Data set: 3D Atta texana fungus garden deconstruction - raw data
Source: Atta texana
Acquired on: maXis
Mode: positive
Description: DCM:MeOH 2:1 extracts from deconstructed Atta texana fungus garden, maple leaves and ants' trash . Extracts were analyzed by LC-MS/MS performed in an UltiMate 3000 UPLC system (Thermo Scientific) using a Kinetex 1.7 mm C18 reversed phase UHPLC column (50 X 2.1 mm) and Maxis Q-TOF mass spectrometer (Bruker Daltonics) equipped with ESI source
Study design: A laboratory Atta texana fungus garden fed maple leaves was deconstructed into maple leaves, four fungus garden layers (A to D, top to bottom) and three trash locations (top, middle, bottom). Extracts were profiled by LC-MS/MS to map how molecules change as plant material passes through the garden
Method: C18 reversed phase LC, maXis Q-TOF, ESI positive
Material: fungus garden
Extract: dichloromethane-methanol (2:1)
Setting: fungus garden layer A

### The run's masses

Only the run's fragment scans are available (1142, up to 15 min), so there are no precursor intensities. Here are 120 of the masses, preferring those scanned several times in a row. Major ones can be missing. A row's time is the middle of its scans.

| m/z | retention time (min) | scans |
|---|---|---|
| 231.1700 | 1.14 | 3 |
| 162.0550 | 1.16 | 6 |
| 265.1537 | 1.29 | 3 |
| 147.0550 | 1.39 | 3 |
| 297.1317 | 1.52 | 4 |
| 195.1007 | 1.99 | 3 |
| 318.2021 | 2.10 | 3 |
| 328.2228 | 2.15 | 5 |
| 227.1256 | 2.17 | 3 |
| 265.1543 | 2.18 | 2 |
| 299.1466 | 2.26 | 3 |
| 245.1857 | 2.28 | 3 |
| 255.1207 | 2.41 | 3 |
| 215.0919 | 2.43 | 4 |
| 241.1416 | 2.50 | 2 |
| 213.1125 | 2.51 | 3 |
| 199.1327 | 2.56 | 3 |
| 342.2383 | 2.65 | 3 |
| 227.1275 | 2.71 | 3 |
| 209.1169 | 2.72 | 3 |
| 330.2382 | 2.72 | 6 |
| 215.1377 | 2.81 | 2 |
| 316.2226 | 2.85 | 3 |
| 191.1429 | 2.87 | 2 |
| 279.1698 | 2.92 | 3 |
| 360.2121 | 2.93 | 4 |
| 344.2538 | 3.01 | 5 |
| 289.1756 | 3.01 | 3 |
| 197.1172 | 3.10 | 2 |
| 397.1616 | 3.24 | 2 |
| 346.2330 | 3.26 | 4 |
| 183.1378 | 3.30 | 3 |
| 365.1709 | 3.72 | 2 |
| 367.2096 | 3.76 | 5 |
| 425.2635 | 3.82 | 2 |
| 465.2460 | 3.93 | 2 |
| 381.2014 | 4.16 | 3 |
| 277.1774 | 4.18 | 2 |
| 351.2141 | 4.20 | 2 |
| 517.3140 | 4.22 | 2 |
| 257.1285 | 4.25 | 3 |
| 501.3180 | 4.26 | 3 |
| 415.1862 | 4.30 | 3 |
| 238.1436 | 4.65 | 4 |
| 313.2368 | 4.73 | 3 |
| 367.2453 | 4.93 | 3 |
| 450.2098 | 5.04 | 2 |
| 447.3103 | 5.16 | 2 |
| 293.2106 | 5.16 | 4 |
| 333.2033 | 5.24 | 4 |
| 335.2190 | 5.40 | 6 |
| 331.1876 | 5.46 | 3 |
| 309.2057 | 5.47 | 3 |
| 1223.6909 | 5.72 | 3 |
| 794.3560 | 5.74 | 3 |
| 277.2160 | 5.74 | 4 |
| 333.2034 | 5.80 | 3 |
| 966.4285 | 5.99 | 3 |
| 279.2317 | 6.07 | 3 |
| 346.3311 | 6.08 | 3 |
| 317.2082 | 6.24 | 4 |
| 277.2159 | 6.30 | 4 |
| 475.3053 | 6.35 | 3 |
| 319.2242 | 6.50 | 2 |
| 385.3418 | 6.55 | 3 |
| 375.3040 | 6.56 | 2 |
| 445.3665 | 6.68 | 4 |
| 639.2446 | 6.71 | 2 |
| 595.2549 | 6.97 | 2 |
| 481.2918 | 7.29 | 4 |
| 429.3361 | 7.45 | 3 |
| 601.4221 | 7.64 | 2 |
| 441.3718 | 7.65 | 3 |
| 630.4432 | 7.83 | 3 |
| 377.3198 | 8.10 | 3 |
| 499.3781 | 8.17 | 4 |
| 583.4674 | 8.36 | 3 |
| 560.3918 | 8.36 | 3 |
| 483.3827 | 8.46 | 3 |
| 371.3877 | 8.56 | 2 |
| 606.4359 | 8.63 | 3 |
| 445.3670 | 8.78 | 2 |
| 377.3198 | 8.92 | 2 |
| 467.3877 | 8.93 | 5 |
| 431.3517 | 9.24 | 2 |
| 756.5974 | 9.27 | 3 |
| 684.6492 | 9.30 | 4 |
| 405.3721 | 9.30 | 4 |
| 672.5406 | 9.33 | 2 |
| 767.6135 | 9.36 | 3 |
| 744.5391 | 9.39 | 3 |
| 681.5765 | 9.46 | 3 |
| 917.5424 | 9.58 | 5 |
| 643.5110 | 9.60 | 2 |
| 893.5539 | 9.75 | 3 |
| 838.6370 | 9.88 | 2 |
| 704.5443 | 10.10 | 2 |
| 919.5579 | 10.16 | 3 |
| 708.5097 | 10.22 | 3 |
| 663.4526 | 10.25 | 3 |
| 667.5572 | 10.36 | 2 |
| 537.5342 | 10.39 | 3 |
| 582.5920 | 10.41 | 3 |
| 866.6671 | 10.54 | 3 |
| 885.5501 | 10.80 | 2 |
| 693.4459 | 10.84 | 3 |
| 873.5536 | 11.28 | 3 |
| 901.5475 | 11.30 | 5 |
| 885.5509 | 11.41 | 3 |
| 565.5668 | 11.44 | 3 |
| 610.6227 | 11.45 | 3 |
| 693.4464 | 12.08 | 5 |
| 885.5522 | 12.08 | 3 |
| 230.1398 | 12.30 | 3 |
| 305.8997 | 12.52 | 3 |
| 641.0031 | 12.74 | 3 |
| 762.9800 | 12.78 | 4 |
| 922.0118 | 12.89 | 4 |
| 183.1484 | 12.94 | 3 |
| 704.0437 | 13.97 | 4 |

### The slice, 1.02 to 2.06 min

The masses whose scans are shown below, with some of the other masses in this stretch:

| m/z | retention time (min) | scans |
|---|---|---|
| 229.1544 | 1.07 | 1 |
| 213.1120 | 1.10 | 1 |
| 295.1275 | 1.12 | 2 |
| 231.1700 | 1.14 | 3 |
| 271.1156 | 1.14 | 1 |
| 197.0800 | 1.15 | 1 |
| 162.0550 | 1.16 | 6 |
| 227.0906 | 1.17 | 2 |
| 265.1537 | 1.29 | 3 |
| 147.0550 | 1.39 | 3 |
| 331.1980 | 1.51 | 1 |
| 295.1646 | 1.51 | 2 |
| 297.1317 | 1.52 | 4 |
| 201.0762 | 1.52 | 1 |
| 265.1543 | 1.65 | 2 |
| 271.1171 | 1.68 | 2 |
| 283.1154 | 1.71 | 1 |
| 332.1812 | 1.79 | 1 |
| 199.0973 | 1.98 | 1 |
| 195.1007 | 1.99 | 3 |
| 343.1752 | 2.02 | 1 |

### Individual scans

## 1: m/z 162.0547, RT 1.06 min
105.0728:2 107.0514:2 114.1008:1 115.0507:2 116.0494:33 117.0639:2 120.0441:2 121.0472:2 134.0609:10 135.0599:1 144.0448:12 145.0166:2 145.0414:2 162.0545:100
C9H8NO2+; most likely C9H7NO2 as [M+H]+. No structure assigned. A better scan would help confirm this.
Structure candidates for C9H7NO2 [M+H]+, most likely first:
  2,4-Quinolinediol, Oc1cc(O)c2ccccc2n1: 0.23
  3-(hydroxymethyl)indol-2-one, O=C1N=c2ccccc2=C1CO: 0.04
  something else: 0.73
Assigned peaks:
  162.0545 C9H8NO2+ precursor
  144.0448 C9H6NO+ (loss of H2O)
  134.0609 C8H8NO+ (loss of CO)
  120.0441 C7H6NO+ (loss of C2H2O)
  116.0494 C8H6N+ (loss of CH2O2)

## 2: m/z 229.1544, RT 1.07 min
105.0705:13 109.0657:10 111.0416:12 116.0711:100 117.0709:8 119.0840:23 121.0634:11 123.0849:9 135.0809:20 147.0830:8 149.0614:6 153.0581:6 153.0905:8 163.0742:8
Ion formula probably C11H21N2O3+.
Assigned peaks:
  153.0905 C9H13O2+ (loss of C2H8N2O)
  135.0809 C9H11O+
  116.0711 C5H10NO2+
  109.0657 C7H9O+
  105.0705 C8H9+

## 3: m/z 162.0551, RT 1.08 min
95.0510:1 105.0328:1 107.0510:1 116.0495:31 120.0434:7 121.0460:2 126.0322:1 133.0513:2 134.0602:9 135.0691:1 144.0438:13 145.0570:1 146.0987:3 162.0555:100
C9H8NO2+; most likely C9H7NO2 as [M+H]+. No structure assigned. A better scan would help confirm this.
Structure candidates for C9H7NO2 [M+H]+, most likely first:
  2,4-Quinolinediol, Oc1cc(O)c2ccccc2n1: 0.23
  3-(hydroxymethyl)indol-2-one, O=C1N=c2ccccc2=C1CO: 0.04
  something else: 0.73
Assigned peaks:
  162.0555 C9H8NO2+ precursor
  144.0438 C9H6NO+ (loss of H2O)
  134.0602 C8H8NO+ (loss of CO)
  120.0434 C7H6NO+ (loss of C2H2O)
  116.0495 C8H6N+ (loss of CH2O2)
  105.0328 C7H5O+ (loss of C2H3NO)

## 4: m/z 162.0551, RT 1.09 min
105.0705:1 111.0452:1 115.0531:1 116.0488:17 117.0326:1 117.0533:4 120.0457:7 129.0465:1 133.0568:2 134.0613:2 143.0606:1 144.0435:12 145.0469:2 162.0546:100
C9H8NO2+; most likely C9H7NO2 as [M+H]+. No structure assigned. A better scan would help confirm this.
Structure candidates for C9H7NO2 [M+H]+, most likely first:
  2,4-Quinolinediol, Oc1cc(O)c2ccccc2n1: 0.23
  3-(hydroxymethyl)indol-2-one, O=C1N=c2ccccc2=C1CO: 0.04
  something else: 0.73
Assigned peaks:
  162.0546 C9H8NO2+ precursor
  144.0435 C9H6NO+ (loss of H2O)
  117.0326 C8H5O+ (loss of CH3NO)
  116.0488 C8H6N+ (loss of CH2O2)

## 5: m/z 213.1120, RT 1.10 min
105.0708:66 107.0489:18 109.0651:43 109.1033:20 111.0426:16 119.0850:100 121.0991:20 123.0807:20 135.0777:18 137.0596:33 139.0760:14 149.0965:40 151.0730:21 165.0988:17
Composition C11H17O4+; not identified further.

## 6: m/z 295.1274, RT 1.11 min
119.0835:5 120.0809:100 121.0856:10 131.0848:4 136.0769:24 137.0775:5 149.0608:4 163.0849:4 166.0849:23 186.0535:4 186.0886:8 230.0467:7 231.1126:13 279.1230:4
Ion formula probably C14H19N2O5+.
Structure candidates for C14H18N2O5 [M+H]+, most likely first:
  Glutamylphenylalanine, NC(CCC(=O)NC(Cc1ccccc1)C(=O)O)C(=O)O: 0.34
  CC(=O)NC(CO)C(=O)NC(Cc1ccccc1)C(=O)O: 0.03
  something else: 0.63
Assigned peaks:
  231.1126 C13H15N2O2+ (loss of CH2O2 + H2O)
  131.0848 C10H11+
  120.0809 C8H10N+

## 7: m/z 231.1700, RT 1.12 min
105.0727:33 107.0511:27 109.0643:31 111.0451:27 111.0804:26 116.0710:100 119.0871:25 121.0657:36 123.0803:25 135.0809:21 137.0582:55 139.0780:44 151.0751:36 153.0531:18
Ion formula probably C11H23N2O3+. Much of the strong signal is not assigned to this ion.

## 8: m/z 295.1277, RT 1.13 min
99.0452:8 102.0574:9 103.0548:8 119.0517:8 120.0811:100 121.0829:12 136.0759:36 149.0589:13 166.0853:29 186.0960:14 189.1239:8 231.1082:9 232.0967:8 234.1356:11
C14H19N2O5+; most likely C14H18N2O5 as [M+H]+. No structure assigned.
Structure candidates for C14H18N2O5 [M+H]+, most likely first:
  Glutamylphenylalanine, NC(CCC(=O)NC(Cc1ccccc1)C(=O)O)C(=O)O: 0.34
  CC(=O)NC(CO)C(=O)NC(Cc1ccccc1)C(=O)O: 0.07
  something else: 0.59
Assigned peaks:
  234.1356 C13H18N2O2+•
  232.0967 C13H14NO3+ (loss of CH5NO2)
  166.0853 C9H12NO2+
  149.0589 C9H9O2+
  136.0759 C8H10NO+
  120.0811 C8H10N+
  103.0548 C8H7+

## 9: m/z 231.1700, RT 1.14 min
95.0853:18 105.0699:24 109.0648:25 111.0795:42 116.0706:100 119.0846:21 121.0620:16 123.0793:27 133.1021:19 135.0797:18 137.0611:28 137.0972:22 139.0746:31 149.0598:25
Ion formula probably C11H23N2O3+. A better scan would help confirm this.
Assigned peaks:
  139.0746 C8H11O2+
  135.0797 C9H11O+
  119.0846 C9H11+
  116.0706 C5H10NO2+
  111.0795 C7H11O+
  109.0648 C7H9O+
  105.0699 C8H9+
  95.0853 C7H11+

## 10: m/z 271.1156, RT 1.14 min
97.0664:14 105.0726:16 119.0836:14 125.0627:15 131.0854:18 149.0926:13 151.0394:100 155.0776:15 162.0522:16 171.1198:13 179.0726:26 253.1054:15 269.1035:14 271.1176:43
Ion formula probably C13H19O6+. The call may need more than this one scan.

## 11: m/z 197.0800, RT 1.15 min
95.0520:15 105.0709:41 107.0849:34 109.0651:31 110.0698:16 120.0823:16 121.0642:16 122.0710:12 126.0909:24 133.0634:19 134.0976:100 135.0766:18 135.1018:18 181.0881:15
Precursor loses CH2O2 + H2O to 133.0634. Fragments with one fitting formula: 122.0710 C6H8N3+, 109.0651 C7H9O+, 107.0849 C8H11+.

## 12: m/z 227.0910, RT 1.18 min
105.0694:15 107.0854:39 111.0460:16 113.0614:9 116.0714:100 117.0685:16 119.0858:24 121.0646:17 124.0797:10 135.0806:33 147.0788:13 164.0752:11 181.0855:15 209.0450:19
Composition C11H15O5+; not identified further. Much of the strong signal is not assigned to this ion.

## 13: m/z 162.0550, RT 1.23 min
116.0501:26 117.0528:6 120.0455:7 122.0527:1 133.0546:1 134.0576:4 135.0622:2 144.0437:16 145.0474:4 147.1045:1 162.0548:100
C9H8NO2+; most likely C9H7NO2 as [M+H]+. No structure assigned. A better scan would help confirm this.
Structure candidates for C9H7NO2 [M+H]+, most likely first:
  2,8-Quinolinediol, O=c1ccc2cccc(O)c2[nH]1: 0.26
  3-hydroxy-1H-quinolin-2-one, O=c1[nH]c2ccccc2cc1O: 0.07
  2,4-Quinolinediol, Oc1cc(O)c2ccccc2n1: 0.04
  something else: 0.63
Assigned peaks:
  162.0548 C9H8NO2+ precursor
  144.0437 C9H6NO+ (loss of H2O)
  116.0501 C8H6N+ (loss of CH2O2)

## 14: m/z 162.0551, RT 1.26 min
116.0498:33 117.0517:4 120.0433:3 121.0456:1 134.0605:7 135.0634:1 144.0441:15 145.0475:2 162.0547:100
[M+H]+ of C9H7NO2, probably 2,4-Quinolinediol, Oc1cc(O)c2ccccc2n1.
Structure candidates for C9H7NO2 [M+H]+, most likely first:
  2,4-Quinolinediol, Oc1cc(O)c2ccccc2n1: 0.80
  something else: 0.20
Assigned peaks:
  162.0547 C9H8NO2+ precursor
  144.0441 C9H6NO+ (loss of H2O)
  134.0605 C8H8NO+ (loss of CO)
  120.0433 C7H6NO+ (loss of C2H2O)
  116.0498 C8H6N+ (loss of CH2O2)

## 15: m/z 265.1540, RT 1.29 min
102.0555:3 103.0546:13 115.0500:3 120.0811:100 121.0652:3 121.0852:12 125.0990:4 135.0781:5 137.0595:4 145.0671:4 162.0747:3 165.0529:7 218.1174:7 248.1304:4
C14H21N2O3+; most likely C14H20N2O3 as [M+H]+. No structure assigned.
Structure candidates for C14H20N2O3 [M+H]+, most likely first:
  Phenylalanylvaline, CC(C)C(NC(=O)C(N)Cc1ccccc1)C(=O)O: 0.18
  something else: 0.82
Assigned peaks:
  218.1174 C13H16NO2+ (loss of CH5NO)
  120.0811 C8H10N+
  103.0546 C8H7+

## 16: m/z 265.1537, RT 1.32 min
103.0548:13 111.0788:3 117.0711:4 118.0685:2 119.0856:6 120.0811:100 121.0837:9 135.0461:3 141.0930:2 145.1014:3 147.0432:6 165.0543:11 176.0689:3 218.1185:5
C14H21N2O3+; most likely C14H20N2O3 as [M+H]+. No structure assigned.
Assigned peaks:
  165.0543 C9H9O3+
  147.0432 C9H7O2+
  120.0811 C8H10N+
  119.0856 C9H11+
  103.0548 C8H7+

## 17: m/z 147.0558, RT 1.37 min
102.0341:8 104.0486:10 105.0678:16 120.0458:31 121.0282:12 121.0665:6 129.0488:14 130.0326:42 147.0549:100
Composition C8H7N2O+; not identified further. A better scan would help confirm this.

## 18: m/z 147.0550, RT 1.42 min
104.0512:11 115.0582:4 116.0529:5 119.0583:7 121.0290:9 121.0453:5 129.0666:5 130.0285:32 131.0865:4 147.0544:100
C8H7N2O+; most likely C8H6N2O as [M+H]+. No structure assigned.

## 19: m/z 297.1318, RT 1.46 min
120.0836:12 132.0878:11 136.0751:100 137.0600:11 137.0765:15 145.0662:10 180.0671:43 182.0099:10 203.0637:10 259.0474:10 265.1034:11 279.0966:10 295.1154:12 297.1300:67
No annotation.

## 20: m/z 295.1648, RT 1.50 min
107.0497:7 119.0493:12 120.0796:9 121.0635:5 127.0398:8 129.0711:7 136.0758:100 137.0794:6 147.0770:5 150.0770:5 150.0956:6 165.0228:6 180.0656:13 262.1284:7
C15H23N2O4+; most likely C15H22N2O4 as [M+H]+. No structure assigned.
Assigned peaks:
  180.0656 C9H10NO3+
  147.0770 C5H11N2O3+
  136.0758 C8H10NO+
  127.0398 C6H7O3+
  119.0493 C8H7O+
  107.0497 C7H7O+

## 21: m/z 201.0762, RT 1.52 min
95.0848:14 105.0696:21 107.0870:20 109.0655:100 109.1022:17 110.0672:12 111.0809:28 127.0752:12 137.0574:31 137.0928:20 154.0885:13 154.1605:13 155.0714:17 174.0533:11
Ion formula probably C9H13O5+.
Assigned peaks:
  127.0752 C7H11O2+ (loss of C2H2O3)
  111.0809 C7H11O+ (loss of C2H2O4)
  109.0655 C7H9O+ (loss of C2H4O4)
  105.0696 C8H9+ (loss of CH4O5)
  95.0848 C7H11+

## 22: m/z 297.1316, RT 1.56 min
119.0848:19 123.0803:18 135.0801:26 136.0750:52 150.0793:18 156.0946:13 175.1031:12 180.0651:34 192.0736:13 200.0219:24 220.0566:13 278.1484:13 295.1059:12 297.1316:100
Precursor loses C6H10O5 to 135.0801. Fragments with one fitting formula: 123.0803 C8H11O+, 119.0848 C9H11+.

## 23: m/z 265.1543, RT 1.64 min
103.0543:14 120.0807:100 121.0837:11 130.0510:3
[M+H]+ of C14H20N2O3; a weak lead is Phenylalanylvaline, CC(C)C(NC(=O)C(N)Cc1ccccc1)C(=O)O or something close to it.
Assigned peaks:
  120.0807 C8H10N+
  103.0543 C8H7+

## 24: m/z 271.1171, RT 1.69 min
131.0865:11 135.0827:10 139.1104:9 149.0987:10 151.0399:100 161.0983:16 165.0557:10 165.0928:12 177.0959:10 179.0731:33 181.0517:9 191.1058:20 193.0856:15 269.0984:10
Ion formula probably C13H19O6+.

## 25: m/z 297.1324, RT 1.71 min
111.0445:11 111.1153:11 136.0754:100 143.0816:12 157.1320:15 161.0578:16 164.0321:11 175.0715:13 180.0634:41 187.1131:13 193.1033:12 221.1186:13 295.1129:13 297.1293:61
Fragments with one fitting formula: 143.0816 C6H11N2O2+, 111.0445 C6H7O2+.

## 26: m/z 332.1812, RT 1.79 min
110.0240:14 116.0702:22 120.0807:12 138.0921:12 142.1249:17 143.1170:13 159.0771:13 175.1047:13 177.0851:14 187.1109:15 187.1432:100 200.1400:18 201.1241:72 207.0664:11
Precursor loses C5H8O4 to 200.1400. Fragments with one fitting formula: 138.0921 C8H12NO+, 120.0807 C8H10N+, 116.0702 C5H10NO2+, 110.0240 C5H4NO2+. Tentative formulas, best first: C14H26N3O6+, score 0.28.

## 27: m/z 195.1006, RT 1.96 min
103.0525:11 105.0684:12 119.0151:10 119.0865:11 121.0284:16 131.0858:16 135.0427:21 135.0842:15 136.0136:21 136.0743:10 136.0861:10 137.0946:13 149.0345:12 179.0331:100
Composition C11H15O3+; not identified further. A better scan would help confirm this. Much of the strong signal is not assigned to this ion.

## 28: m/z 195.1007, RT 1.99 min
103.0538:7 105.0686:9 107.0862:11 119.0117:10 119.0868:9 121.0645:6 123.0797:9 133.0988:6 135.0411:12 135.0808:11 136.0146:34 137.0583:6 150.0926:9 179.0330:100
Ion formula probably C11H15O3+. Much of the strong signal is not assigned to this ion.

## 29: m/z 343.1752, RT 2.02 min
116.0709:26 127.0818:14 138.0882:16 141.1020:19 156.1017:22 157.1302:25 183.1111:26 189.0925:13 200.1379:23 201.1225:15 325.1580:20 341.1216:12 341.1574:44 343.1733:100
Fragments with one fitting formula: 116.0709 C5H10NO2+.

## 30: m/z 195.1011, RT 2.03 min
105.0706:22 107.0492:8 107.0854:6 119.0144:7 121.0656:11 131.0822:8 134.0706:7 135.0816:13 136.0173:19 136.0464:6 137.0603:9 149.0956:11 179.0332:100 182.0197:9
Composition C11H15O3+; not identified further. Much of the strong signal is not assigned to this ion.

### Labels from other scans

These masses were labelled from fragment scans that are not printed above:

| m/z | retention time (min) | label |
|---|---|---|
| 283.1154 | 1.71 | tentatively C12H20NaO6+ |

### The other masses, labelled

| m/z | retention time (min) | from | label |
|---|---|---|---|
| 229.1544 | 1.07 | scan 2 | tentatively C11H21N2O3+ |
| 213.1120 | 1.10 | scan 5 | probably C11H17O4+ |
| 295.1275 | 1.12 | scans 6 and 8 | probably C14H18N2O5 [M+H]+ |
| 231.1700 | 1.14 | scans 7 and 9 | tentatively C11H23N2O3+ (the spectrum may be mixed) |
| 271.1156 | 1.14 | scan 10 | tentatively C13H19O6+ |
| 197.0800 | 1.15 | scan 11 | unassigned |
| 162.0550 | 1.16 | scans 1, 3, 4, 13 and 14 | likely 2,4-Quinolinediol, C9H7NO2 [M+H]+ |
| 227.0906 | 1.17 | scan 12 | probably C11H15O5+ (the spectrum may be mixed) |
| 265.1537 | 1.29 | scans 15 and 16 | probably C14H20N2O3 [M+H]+ |
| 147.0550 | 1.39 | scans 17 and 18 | probably C8H6N2O [M+H]+ |
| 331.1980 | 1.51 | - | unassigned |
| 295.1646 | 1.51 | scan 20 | probably C15H22N2O4 [M+H]+ |
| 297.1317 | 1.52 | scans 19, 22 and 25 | unassigned |
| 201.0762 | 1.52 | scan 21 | tentatively C9H13O5+ |
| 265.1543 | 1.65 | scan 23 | tentatively Phenylalanylvaline or an isomer, C14H20N2O3 [M+H]+ |
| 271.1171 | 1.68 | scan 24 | tentatively C13H19O6+ |
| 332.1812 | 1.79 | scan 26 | unassigned |
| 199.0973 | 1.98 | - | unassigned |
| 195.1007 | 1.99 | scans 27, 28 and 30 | probably C11H15O3+ (the spectrum may be mixed) |
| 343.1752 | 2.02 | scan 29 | unassigned |